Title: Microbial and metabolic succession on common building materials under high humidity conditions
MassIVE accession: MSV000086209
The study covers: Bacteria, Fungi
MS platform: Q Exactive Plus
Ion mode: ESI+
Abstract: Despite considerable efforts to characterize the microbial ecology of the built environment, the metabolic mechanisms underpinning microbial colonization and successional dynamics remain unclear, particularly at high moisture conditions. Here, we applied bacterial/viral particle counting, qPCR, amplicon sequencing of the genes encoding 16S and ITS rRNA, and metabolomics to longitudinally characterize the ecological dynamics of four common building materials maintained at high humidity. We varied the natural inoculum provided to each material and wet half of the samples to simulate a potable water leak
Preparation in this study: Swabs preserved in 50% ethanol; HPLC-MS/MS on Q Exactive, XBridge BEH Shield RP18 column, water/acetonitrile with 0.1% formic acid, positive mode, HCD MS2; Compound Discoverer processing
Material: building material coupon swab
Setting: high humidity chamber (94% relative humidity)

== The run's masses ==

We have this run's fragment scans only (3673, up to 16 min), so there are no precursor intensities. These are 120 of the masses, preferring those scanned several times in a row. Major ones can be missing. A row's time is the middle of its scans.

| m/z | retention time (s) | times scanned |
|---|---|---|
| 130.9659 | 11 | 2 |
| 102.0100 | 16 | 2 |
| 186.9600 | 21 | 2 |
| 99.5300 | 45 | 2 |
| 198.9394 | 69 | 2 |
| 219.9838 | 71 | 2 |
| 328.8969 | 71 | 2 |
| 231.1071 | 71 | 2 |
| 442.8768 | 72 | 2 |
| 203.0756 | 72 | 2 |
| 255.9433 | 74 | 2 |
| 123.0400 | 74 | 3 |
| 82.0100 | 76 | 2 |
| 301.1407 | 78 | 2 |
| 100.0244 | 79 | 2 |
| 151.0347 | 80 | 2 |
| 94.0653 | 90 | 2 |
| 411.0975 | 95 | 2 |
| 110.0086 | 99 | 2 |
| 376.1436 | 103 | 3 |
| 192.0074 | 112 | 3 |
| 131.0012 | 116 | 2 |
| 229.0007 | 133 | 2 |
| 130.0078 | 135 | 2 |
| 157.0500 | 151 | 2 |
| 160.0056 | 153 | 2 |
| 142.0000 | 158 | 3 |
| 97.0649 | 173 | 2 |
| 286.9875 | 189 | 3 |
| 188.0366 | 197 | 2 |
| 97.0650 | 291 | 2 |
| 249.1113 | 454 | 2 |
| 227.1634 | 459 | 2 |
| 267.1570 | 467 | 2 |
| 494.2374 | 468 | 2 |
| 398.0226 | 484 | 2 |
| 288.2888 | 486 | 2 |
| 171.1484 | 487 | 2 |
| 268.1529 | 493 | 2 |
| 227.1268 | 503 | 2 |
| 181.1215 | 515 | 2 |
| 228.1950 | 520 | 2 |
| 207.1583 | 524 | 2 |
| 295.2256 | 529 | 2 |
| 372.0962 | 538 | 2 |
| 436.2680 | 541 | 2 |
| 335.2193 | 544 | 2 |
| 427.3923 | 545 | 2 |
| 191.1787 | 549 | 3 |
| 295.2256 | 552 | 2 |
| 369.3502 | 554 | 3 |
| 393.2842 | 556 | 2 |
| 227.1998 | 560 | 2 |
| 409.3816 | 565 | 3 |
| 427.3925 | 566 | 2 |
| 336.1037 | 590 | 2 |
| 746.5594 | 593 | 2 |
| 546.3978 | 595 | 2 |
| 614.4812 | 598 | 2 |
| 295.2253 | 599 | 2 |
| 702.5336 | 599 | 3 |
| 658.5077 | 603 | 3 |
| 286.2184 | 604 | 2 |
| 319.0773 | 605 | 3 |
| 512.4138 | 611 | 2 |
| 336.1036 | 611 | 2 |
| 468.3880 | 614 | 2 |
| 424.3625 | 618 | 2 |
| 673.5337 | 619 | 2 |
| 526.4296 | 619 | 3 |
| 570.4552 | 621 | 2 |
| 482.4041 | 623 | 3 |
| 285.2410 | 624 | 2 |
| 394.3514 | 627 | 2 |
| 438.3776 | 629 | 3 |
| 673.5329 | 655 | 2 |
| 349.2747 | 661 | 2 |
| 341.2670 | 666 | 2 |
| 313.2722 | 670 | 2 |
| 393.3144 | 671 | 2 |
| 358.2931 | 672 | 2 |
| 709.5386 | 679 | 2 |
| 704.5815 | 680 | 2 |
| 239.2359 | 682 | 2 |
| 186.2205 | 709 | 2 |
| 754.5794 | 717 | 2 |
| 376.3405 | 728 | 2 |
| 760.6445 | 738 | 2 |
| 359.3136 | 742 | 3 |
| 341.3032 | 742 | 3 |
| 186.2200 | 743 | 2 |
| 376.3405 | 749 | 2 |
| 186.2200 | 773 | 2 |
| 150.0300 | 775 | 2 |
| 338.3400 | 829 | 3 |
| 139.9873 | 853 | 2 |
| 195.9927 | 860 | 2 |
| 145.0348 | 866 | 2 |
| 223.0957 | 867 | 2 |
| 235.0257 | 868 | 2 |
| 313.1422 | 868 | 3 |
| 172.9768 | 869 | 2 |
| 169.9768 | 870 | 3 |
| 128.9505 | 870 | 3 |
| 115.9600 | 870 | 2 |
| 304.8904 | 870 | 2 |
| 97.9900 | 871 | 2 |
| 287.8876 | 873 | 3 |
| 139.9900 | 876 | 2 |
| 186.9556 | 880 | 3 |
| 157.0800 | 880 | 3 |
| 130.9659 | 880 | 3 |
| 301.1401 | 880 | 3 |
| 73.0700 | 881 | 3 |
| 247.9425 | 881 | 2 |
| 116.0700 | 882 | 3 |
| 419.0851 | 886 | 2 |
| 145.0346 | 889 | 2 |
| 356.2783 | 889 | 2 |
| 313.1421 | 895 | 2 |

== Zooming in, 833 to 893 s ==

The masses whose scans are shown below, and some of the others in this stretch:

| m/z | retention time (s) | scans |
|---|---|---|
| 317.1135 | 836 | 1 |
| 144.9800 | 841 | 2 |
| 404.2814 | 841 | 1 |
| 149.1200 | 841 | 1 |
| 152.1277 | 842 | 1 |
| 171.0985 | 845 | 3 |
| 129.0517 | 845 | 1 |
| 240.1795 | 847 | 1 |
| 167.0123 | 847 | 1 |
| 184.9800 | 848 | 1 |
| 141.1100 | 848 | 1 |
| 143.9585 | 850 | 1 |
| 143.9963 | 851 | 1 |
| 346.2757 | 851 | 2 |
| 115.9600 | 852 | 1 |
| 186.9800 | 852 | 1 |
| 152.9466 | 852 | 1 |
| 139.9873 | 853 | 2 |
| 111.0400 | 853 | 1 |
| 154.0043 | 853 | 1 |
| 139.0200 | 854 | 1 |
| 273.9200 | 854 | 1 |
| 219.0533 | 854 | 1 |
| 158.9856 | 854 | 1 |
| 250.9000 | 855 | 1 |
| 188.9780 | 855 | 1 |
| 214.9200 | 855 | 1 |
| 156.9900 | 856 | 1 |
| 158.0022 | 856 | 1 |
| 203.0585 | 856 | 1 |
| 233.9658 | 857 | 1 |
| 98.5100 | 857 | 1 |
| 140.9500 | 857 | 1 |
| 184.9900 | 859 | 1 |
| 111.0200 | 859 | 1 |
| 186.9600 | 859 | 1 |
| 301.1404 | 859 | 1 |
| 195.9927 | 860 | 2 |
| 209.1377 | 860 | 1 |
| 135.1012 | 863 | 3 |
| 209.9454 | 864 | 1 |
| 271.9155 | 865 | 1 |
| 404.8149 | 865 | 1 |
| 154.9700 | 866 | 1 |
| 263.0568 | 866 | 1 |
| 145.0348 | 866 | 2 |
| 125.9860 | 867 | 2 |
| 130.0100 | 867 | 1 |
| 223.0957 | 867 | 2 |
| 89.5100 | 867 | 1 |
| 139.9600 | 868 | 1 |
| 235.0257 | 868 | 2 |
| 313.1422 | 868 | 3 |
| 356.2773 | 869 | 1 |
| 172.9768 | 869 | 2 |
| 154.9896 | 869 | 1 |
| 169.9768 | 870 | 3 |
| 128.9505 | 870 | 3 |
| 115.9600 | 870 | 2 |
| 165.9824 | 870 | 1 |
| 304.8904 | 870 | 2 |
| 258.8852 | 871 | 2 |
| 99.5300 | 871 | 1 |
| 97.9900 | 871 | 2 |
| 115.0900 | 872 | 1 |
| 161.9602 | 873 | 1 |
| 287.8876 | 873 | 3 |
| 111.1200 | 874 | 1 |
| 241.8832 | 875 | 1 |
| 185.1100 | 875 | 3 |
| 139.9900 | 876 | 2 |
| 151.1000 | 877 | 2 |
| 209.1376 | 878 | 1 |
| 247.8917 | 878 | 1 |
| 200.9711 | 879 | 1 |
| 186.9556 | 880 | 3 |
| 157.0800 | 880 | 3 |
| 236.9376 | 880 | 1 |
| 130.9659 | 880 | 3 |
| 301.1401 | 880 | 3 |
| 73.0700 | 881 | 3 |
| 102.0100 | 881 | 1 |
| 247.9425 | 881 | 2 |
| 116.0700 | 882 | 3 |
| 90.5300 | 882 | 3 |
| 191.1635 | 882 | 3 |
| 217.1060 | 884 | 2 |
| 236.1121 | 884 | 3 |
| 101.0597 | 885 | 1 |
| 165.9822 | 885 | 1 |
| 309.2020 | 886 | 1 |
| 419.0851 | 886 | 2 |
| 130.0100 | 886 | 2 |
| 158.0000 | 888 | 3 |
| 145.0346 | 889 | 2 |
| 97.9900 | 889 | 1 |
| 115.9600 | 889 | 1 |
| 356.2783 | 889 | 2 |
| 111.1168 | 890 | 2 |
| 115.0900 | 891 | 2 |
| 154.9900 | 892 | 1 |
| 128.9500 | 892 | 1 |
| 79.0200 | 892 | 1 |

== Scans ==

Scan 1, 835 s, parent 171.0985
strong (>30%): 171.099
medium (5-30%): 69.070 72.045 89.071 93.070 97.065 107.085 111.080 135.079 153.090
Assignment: Precursor loses 2 H2O to 135.079. By mass alone: 97.065 C6H9O+. No formula scored well. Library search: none.

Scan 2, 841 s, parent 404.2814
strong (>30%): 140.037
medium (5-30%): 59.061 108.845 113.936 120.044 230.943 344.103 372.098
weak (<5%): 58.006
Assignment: Ion C21H42NO4S+, likely [M+H]+ of C21H41NO4S; structure open.
Peak formulas, by exact mass: m/z 140.037 C3H10NO3S+; m/z 120.044 C7H6NO+
Structure candidates for C21H41NO4S [M+H]+, most likely first: 2-[methyl-[(Z)-octadec-9-enoyl]amino]ethanesulfonic acid, CCCCCCCCC=CCCCCCCCC(=O)N(C)CCS(=O)(=O)O: 54%; other: 46%

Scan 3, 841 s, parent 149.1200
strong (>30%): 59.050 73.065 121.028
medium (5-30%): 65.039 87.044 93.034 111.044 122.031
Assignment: No formula scored well. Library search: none.

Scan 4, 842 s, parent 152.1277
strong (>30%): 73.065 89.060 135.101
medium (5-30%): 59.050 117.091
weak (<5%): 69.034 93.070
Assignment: [M+NH4]+ of C6H14O3, probably 2-(2-Ethoxyethoxy)ethanol, CCOCCOCCO. Likely class: Organooxygen compounds.
Peak formulas, by exact mass: m/z 135.101 C6H15O3+ (NH3 lost); m/z 117.091 C6H13O2+ (H2O + NH3 lost); m/z 89.060 C4H9O2+; m/z 73.065 C4H9O+; m/z 69.034 C4H5O+; m/z 59.050 C3H7O+
Structure candidates for C6H14O3 [M+NH4]+, most likely first: 2-(2-Ethoxyethoxy)ethanol, CCOCCOCCO: 81%; other: 19%

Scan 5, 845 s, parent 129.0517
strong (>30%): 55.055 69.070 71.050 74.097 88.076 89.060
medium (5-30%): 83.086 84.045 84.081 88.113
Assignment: By mass alone: 89.060 C4H9O2+, 84.045 C4H6NO+. No formula scored well. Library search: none.

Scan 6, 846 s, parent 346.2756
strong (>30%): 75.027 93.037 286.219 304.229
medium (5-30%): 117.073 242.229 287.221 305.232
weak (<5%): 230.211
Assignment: Precursor loses C3H6 to 304.229. Formula candidates: C19H40NO2S+, score 0.26. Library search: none.

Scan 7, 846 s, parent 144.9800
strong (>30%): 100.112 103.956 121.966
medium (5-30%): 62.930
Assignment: Reads as inorganic or metal-containing ion.

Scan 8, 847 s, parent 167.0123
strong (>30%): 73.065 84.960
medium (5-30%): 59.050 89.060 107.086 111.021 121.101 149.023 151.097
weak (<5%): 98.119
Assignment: Reads as inorganic or metal-containing ion. A better scan would help confirm this.

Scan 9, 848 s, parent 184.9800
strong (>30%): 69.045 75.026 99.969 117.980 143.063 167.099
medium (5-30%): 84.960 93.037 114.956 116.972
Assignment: Reads as inorganic or metal-containing ion. A better scan would help confirm this.

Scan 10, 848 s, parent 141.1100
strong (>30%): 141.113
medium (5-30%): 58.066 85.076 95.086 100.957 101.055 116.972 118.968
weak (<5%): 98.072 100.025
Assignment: The ion is C6H13N4+.

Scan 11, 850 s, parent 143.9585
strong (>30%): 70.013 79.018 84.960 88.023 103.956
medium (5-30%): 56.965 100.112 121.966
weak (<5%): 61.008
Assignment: Reads as inorganic or metal-containing ion. A better scan would help confirm this.

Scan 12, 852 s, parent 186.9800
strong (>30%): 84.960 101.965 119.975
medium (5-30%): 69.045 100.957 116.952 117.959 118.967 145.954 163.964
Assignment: Reads as inorganic or metal-containing ion.

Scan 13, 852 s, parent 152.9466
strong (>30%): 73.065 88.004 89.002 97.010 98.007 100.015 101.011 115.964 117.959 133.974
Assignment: No formula scored well. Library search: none.

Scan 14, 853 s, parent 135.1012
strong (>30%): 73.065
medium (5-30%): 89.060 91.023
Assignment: [M+H]+ of C6H14O3, probably 2-(2-Ethoxyethoxy)ethanol, CCOCCOCCO. Likely class: Organooxygen compounds. A better scan would help confirm this.
Peak formulas, by exact mass: m/z 89.060 C4H9O2+ (C2H6O lost); m/z 73.065 C4H9O+ (C2H6O2 lost)
Structure candidates for C6H14O3 [M+H]+, most likely first: 2-(2-Ethoxyethoxy)ethanol, CCOCCOCCO: 71%; other: 29%

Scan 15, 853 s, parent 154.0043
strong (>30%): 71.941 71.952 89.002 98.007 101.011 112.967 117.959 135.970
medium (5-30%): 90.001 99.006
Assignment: No formula scored well. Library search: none.

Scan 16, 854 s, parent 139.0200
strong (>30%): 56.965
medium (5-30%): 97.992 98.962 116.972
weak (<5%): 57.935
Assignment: Reads as inorganic or metal-containing ion.

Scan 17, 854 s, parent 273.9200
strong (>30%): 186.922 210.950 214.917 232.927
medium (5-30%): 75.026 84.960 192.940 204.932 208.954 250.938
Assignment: Reads as inorganic or metal-containing ion.

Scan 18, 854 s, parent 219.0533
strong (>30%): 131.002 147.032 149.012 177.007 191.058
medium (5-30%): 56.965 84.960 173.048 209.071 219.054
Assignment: Likely calcium adduct ion: CaC7H15O5+.

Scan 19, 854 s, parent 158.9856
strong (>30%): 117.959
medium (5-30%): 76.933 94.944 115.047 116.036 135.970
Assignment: Reads as inorganic or metal-containing ion.

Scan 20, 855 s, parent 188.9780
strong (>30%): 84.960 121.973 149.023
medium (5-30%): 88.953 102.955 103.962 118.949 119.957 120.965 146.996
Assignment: Reads as inorganic or metal-containing ion.

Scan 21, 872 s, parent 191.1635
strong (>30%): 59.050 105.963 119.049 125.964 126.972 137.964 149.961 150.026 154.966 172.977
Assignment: The ion is C10H23O3+. A better scan would help confirm this. Some main peaks are unassigned, so the spectrum may be mixed.

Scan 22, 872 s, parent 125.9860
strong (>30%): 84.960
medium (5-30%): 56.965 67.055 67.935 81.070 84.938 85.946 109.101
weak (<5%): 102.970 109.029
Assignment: No formula scored well. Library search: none.

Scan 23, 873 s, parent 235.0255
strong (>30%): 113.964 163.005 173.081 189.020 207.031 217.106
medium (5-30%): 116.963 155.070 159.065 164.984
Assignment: Likely iron adduct ion: FeC7H15O5+.

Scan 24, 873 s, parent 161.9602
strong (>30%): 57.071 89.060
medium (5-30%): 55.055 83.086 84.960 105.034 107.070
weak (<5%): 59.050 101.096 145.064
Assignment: No formula scored well. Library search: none.

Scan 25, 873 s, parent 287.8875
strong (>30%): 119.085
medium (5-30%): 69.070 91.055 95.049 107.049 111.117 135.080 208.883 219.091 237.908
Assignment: By mass alone: 69.070 C5H9+. No formula scored well. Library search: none.

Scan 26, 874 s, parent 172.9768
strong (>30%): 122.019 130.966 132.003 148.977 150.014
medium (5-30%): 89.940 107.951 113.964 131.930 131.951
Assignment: Reads as inorganic or metal-containing ion.

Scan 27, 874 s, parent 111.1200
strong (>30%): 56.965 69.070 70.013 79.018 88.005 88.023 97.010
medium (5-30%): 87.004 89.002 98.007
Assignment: No formula scored well. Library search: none.

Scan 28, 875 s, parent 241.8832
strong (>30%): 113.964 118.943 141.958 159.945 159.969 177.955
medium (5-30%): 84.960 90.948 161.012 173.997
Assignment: Reads as inorganic or metal-containing ion.

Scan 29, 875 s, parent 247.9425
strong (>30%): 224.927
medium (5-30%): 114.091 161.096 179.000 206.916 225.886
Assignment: Likely iron adduct ion: FeC6H8O5S+.

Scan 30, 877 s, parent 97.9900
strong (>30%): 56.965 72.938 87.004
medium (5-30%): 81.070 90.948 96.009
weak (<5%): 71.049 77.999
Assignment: Reads as inorganic or metal-containing ion. A better scan would help confirm this.

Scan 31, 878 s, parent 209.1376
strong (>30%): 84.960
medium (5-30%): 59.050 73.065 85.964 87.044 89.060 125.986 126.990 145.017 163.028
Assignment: The ion is C9H21O5+. Some main peaks are unassigned, so the spectrum may be mixed.

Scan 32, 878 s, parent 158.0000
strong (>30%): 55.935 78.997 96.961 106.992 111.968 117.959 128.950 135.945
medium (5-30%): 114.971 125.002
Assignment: Reads as inorganic or metal-containing ion. A better scan would help confirm this.

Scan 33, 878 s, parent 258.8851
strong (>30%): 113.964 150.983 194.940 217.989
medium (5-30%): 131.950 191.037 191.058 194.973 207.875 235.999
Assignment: Reads as inorganic or metal-containing ion.

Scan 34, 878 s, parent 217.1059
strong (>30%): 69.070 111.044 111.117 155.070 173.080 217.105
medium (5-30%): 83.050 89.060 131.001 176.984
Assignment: Formula candidates: C10H17O5+, score 0.90. If right, neutral C10H16O5, [M+H]+. Assuming C10H17O5+: assigned product ions: 173.080 C8H13O4+, 155.070 C8H11O3+, 111.117 C8H15+, 111.044 C6H7O2+, 89.060 C4H9O2+, 83.050 C5H7O+, 69.070 C5H9+. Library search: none.

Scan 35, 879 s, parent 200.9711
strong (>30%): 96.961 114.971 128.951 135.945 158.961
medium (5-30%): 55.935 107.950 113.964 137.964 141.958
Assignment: Reads as inorganic or metal-containing ion.

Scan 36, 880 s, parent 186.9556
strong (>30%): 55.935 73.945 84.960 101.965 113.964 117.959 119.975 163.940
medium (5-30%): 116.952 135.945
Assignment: Reads as inorganic or metal-containing ion.

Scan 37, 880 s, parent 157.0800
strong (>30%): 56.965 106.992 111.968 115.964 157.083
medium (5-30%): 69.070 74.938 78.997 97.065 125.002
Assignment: By mass alone: 69.070 C5H9+. No formula scored well. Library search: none.

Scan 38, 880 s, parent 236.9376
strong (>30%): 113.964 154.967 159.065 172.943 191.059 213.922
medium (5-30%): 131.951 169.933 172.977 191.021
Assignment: Reads as inorganic or metal-containing ion. A better scan would help confirm this.

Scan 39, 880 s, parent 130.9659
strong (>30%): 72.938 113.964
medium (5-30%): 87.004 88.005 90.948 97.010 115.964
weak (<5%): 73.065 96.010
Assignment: Likely iron adduct ion: FeC2H5NO2+. A better scan would help confirm this.

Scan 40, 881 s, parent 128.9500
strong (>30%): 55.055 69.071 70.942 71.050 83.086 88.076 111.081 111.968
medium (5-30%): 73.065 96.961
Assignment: Best ion formula, uncertain: C2H3Cl2O2+. The call may need more than this one scan. Some main peaks are unassigned, so the spectrum may be mixed.

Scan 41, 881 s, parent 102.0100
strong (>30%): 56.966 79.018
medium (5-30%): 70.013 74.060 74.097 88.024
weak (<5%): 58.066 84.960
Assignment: By mass alone: 79.018 C5H3O+. No formula scored well. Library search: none.

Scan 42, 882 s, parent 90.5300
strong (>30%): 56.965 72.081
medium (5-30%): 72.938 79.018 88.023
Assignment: No formula scored well. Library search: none.

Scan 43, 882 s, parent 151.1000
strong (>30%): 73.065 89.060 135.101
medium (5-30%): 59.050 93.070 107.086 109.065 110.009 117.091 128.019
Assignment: By mass alone: 107.086 C8H11+, 93.070 C7H9+. No formula scored well. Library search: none.

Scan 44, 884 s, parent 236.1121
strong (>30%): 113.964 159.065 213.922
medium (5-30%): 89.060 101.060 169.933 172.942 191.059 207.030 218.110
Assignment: Tentatively triacetin, CC(=O)OCC(COC(C)=O)OC(C)=O (C9H14O6, [M+NH4]+). Some main peaks are unassigned, so the spectrum may be mixed.

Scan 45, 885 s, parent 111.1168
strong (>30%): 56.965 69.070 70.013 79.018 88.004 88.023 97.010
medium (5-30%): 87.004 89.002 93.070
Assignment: The ion is C8H15+. A better scan would help confirm this. Some main peaks are unassigned, so the spectrum may be mixed.

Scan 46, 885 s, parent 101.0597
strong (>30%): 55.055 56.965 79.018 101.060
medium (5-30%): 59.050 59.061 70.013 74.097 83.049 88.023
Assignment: The ion is C5H9O2+. Possibly formed in the source. Some main peaks are unassigned, so the spectrum may be mixed.

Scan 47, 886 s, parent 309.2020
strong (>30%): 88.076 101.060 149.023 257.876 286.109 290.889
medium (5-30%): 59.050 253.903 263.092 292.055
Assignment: The ion is C16H30NaO4+. Another ion of the same compound would help confirm this.

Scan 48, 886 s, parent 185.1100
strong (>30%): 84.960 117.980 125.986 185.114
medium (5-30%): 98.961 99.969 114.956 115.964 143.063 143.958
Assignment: Precursor loses C3H6 to 143.063. No formula scored well. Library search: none.

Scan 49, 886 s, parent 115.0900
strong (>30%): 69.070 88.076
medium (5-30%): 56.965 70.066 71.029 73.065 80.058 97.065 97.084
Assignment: No formula scored well. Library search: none.

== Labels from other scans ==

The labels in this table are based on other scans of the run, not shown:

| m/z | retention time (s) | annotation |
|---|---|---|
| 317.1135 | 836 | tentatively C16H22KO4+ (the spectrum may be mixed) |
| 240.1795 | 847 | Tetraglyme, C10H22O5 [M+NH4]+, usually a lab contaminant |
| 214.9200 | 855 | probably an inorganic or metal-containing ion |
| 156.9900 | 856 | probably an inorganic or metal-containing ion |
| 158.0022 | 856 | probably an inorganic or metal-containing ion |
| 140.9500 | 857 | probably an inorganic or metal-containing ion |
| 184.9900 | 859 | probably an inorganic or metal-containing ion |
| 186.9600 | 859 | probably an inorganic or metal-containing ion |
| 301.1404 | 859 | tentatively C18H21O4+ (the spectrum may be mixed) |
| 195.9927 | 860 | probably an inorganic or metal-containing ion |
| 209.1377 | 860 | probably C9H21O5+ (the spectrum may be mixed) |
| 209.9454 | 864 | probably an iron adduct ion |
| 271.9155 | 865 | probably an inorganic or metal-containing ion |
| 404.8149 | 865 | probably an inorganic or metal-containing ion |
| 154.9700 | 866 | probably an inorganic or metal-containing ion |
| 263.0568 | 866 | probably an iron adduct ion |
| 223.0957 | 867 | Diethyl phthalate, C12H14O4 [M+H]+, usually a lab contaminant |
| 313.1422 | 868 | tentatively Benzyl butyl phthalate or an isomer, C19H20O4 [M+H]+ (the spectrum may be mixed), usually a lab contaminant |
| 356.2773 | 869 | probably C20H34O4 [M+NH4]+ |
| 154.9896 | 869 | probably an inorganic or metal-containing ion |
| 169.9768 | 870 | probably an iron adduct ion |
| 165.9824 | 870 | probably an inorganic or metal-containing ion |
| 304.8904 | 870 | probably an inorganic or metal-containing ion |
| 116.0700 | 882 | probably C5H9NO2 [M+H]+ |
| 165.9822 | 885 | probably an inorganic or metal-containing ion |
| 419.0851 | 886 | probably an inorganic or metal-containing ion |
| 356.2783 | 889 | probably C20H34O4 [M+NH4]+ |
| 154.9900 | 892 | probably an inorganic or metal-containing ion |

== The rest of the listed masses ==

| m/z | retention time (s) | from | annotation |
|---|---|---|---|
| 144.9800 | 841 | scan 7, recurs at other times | probably an inorganic or metal-containing ion (perhaps background, or a peak's tail) |
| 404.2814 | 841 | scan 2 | probably C21H41NO4S [M+H]+ |
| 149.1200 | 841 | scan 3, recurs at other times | unlabelled (perhaps background, or a peak's tail) |
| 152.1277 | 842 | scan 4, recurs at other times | likely 2-(2-Ethoxyethoxy)ethanol, C6H14O3 [M+NH4]+, usually a lab contaminant (perhaps background, or a peak's tail) |
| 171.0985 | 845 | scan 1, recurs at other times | unlabelled (perhaps background, or a peak's tail) |
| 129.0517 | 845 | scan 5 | unlabelled |
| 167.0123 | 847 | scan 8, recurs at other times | probably an inorganic or metal-containing ion (perhaps background, or a peak's tail) |
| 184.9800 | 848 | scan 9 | probably an inorganic or metal-containing ion |
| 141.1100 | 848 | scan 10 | probably C6H13N4+ |
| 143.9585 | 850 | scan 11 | probably an inorganic or metal-containing ion |
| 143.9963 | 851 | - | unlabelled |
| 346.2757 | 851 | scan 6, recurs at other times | unlabelled (perhaps background, or a peak's tail) |
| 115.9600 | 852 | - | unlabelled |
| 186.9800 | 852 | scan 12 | probably an inorganic or metal-containing ion |
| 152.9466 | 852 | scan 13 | unlabelled |
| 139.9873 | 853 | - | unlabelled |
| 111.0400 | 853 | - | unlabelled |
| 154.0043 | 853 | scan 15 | unlabelled |
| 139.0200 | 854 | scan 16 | probably an inorganic or metal-containing ion |
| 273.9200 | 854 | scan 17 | probably an inorganic or metal-containing ion |
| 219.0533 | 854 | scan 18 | probably a calcium adduct ion |
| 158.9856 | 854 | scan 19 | probably an inorganic or metal-containing ion |
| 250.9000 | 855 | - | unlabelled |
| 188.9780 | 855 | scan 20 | probably an inorganic or metal-containing ion |
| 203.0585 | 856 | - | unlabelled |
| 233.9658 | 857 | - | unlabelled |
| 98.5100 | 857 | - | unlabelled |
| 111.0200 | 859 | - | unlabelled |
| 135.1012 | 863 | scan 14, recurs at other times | likely 2-(2-Ethoxyethoxy)ethanol, C6H14O3 [M+H]+, usually a lab contaminant (perhaps background, or a peak's tail) |
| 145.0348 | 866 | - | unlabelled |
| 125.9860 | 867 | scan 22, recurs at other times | unlabelled (perhaps background, or a peak's tail) |
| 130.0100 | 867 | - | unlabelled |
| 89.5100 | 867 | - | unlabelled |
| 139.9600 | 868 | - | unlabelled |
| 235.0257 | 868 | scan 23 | probably an iron adduct ion |
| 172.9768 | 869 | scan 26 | probably an inorganic or metal-containing ion |
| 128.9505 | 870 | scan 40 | tentatively C2H3Cl2O2+ (the spectrum may be mixed) |
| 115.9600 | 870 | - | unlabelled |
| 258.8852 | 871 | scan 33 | probably an inorganic or metal-containing ion |
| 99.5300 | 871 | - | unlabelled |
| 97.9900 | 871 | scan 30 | probably an inorganic or metal-containing ion |
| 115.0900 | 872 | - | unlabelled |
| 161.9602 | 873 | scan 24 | unlabelled |
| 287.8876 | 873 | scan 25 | unlabelled |
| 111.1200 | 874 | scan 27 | unlabelled |
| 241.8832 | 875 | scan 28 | probably an inorganic or metal-containing ion |
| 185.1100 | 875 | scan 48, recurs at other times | unlabelled (perhaps background, or a peak's tail) |
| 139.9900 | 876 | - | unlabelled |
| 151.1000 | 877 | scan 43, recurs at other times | unlabelled (perhaps background, or a peak's tail) |
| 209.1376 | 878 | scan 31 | probably C9H21O5+ (the spectrum may be mixed) |
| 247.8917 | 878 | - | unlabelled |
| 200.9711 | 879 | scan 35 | probably an inorganic or metal-containing ion |
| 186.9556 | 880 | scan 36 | probably an inorganic or metal-containing ion |
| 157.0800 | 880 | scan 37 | unlabelled |
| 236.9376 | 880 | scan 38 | probably an inorganic or metal-containing ion |
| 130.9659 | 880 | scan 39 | probably an iron adduct ion |
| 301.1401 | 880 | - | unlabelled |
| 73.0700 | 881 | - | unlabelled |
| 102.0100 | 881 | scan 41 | unlabelled |
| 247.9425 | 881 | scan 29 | probably an iron adduct ion |
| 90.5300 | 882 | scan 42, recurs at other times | unlabelled (perhaps background, or a peak's tail) |
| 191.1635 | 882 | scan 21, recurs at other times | probably C10H23O3+ (the spectrum may be mixed) (perhaps background, or a peak's tail) |
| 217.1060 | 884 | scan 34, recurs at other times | unlabelled (perhaps background, or a peak's tail) |
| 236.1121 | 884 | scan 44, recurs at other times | tentatively triacetin, C9H14O6 [M+NH4]+ (the spectrum may be mixed) (perhaps background, or a peak's tail) |
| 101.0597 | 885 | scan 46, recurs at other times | probably C5H9O2+ (the spectrum may be mixed) (perhaps background, or a peak's tail) |
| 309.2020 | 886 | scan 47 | probably C16H30NaO4+ |
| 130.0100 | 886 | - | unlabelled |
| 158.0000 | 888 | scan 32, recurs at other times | probably an inorganic or metal-containing ion (perhaps background, or a peak's tail) |
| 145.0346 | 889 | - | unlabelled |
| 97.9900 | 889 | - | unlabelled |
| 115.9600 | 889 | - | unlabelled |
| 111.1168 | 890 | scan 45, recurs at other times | probably C8H15+ (the spectrum may be mixed) (perhaps background, or a peak's tail) |
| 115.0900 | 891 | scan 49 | unlabelled |
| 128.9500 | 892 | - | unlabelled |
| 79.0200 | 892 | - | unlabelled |